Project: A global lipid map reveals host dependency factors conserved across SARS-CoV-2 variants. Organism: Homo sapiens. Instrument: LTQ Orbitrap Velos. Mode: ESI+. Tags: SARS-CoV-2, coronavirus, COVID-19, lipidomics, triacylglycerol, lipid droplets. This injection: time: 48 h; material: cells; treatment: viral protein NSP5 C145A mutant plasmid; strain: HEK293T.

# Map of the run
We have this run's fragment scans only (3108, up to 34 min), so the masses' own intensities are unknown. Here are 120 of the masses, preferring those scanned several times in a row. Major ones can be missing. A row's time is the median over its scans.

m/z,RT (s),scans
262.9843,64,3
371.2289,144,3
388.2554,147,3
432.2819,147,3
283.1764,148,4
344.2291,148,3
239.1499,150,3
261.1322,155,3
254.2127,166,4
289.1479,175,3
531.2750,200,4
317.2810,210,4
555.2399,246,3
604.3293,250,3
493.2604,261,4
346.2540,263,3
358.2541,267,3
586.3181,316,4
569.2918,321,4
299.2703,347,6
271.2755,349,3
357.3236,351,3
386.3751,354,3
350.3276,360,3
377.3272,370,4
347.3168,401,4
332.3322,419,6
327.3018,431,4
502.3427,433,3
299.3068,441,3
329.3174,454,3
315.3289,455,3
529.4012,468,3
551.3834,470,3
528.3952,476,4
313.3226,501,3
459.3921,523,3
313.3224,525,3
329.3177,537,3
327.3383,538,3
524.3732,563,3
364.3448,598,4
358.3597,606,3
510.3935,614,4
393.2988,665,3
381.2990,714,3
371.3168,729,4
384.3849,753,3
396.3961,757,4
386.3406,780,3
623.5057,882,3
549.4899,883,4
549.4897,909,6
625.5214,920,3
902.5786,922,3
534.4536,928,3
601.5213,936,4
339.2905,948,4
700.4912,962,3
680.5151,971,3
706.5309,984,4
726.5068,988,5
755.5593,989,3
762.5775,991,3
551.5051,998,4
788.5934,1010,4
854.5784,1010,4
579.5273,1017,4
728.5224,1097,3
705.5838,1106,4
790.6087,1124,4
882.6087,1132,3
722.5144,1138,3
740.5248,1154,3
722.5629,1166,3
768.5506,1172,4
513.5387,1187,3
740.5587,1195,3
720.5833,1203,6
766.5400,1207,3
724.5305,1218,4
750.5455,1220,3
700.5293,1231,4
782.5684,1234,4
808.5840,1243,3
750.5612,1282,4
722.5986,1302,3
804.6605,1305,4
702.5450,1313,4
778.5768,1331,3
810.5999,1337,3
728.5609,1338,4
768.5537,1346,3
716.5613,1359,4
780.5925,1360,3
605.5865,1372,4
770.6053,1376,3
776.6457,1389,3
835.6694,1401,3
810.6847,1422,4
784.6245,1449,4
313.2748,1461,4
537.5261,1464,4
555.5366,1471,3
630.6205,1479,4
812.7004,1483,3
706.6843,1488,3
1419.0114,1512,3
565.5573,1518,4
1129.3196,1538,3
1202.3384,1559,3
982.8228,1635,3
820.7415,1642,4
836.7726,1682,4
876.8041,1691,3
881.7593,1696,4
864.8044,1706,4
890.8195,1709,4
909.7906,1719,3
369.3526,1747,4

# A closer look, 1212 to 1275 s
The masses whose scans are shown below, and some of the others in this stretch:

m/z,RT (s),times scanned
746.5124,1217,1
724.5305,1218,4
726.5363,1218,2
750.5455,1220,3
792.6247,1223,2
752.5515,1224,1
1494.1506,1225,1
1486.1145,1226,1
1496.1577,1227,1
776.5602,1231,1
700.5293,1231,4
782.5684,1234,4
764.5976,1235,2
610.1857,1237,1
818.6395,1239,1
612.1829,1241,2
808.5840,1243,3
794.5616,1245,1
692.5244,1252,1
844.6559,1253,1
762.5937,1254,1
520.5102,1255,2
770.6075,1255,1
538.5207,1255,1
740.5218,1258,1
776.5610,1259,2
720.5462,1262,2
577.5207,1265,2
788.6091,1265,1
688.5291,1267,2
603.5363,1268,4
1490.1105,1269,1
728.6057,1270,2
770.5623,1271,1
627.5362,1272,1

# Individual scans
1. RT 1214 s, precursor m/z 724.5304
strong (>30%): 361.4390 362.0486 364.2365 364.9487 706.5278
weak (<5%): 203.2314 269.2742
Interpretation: The ion is C41H75NO7P+. A better scan would help confirm this.

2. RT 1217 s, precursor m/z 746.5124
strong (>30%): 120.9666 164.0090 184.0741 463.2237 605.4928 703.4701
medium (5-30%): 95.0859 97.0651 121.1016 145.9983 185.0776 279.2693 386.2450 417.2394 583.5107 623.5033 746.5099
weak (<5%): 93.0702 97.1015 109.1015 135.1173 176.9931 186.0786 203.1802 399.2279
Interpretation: Ion formula probably C41H74NNaO7P+. Class: Glycerophospholipids. A better scan would help confirm this.
Peak formulas, by exact mass:
  95.0859 C7H11+
  97.0651 C6H9O+
  121.1016 C9H13+
  135.1173 C10H15+
  145.9983 C2H6NNaO3P+
  164.0090 C2H8NNaO4P+
  176.9931 C3H7NaO5P+
  203.1802 C15H23+
  279.2693 C19H35O+
  386.2450 C18H38NNaO4P+
  417.2394 C19H39NaO6P+
  463.2237 C23H37NaO6P+
  583.5107 C39H67O3+
  703.4701 C39H69NaO7P+ (C2H5N lost)
  746.5099 precursor

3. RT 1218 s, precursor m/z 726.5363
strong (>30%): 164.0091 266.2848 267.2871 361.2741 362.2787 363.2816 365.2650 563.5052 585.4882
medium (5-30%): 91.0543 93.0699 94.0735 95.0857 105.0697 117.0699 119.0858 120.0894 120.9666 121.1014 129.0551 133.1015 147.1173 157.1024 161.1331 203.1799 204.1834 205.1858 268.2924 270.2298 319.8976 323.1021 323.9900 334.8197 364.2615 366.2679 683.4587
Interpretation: The ion is C41H75NO7P+. What was isolated is the M+2 isotope of that ion.

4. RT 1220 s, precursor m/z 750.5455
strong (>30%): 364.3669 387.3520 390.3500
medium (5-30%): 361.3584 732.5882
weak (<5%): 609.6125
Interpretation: Ion formula probably C43H77NO7P+. A better scan would help confirm this.

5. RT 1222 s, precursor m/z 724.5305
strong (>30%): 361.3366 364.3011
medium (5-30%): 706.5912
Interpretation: A weak lead: PE 36:3, C41H76NO8P, [M+H-H2O]+.
Peak formulas, by exact mass:
  364.3011 C26H38N+

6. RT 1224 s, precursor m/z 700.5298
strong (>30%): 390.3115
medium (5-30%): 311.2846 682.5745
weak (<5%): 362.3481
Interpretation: Ion formula probably C39H75NO7P+. A better scan would help confirm this.

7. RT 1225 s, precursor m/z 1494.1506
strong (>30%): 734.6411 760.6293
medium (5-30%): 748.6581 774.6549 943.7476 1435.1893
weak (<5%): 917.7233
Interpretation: Ion formula probably C80H164N2NaO16P2+. Another ion of the same compound would help confirm this. Some main peaks are unassigned, so the spectrum may be mixed.

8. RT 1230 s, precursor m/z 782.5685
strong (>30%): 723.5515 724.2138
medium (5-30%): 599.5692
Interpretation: Ion formula probably C42H82NNaO8P+. A better scan would help confirm this.

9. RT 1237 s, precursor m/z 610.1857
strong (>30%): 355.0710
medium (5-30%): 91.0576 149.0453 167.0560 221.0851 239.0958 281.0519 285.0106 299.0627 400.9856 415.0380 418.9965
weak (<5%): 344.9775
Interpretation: Reads as siloxane background ion.

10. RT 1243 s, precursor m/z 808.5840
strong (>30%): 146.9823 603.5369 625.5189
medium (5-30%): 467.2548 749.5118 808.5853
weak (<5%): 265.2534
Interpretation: The ion is C44H84NNaO8P+. Class: Glycerophospholipids.
Peak formulas, by exact mass:
  146.9823 C2H5NaO4P+
  265.2534 C18H33O+
  467.2548 C23H41NaO6P+
  603.5369 C39H71O4+
  749.5118 C41H75NaO8P+ (C3H9N lost)
  808.5853 precursor

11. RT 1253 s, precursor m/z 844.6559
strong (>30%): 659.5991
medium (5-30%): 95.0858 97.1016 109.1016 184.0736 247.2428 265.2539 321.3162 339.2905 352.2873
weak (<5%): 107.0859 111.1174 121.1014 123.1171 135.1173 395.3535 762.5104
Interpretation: Fragments with one fitting formula: 109.1016 C8H13+, 97.1016 C7H13+, 95.0858 C7H11+. No confident formula. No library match.

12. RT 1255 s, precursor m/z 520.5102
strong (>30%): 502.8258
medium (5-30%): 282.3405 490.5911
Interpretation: Ion formula probably C34H66NO2+. Some main peaks are unassigned, so the spectrum may be mixed.

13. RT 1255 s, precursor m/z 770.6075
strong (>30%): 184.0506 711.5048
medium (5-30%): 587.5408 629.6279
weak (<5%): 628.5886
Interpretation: Ion formula probably C44H85NO7P+. A better scan would help confirm this.
Peak formulas, by exact mass:
  587.5408 C39H71O3+

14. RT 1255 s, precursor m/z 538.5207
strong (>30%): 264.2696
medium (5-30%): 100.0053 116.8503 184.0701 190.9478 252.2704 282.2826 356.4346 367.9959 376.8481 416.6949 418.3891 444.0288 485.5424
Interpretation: A weak lead: Cer 34:1;O2, C34H67NO3, [M+H]+. A better scan would help confirm this.
Peak formulas, by exact mass:
  252.2704 C17H34N+
  264.2696 C18H34N+

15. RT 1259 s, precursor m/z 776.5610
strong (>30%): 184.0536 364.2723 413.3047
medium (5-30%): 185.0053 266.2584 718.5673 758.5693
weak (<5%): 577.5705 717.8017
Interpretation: Ion formula probably C45H79NO7P+.

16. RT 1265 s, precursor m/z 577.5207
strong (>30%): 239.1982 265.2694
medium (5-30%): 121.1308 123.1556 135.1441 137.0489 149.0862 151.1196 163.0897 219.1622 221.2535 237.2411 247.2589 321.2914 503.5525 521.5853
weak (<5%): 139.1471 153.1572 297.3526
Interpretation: The ion is C37H69O4+. A better scan would help confirm this. Some main peaks are unassigned, so the spectrum may be mixed.

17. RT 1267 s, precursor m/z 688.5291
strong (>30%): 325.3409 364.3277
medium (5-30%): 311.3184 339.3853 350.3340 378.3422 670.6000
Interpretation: The ion is C38H75NO7P+. A better scan would help confirm this.

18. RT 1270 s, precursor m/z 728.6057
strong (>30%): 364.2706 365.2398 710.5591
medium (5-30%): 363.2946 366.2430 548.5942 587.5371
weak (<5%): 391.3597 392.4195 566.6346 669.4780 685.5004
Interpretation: Ion formula probably C42H82NO8+. A better scan would help confirm this.

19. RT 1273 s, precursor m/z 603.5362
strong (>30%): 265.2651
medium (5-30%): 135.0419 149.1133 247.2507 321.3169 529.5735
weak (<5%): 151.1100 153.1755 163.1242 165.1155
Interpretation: The ion is C39H71O4+. A better scan would help confirm this. Some main peaks are unassigned, so the spectrum may be mixed.

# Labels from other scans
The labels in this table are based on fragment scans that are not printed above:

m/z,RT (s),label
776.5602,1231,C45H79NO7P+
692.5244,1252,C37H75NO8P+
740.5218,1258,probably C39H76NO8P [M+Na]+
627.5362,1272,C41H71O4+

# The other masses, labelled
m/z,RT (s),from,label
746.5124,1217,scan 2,tentatively C41H74NNaO7P+
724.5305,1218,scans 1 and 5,"tentatively PE 36:3, C41H76NO8P [M+H-H2O]+"
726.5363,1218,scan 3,perhaps an isotope peak of C41H75NO7P+
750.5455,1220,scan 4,tentatively C43H77NO7P+
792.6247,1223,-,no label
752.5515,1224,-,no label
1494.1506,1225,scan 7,tentatively C80H164N2NaO16P2+ (the spectrum may be mixed)
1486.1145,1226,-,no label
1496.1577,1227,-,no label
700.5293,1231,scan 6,tentatively C39H75NO7P+
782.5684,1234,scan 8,tentatively C42H82NNaO8P+
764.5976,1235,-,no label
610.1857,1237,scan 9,probably a siloxane background ion
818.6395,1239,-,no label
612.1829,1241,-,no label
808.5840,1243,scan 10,C44H84NNaO8P+
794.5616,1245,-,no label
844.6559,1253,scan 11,no label
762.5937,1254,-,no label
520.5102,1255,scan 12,tentatively C34H66NO2+ (the spectrum may be mixed)
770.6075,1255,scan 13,tentatively C44H85NO7P+
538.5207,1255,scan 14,"tentatively Cer 34:1;O2, C34H67NO3 [M+H]+"
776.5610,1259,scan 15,tentatively C45H79NO7P+
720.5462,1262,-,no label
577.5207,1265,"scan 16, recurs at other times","probably C37H69O4+ (the spectrum may be mixed) (perhaps background, or a peak's tail)"
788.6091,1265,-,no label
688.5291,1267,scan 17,probably C38H75NO7P+
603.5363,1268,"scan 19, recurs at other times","probably C39H71O4+ (the spectrum may be mixed) (perhaps background, or a peak's tail)"
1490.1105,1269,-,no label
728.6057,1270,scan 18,tentatively C42H82NO8+
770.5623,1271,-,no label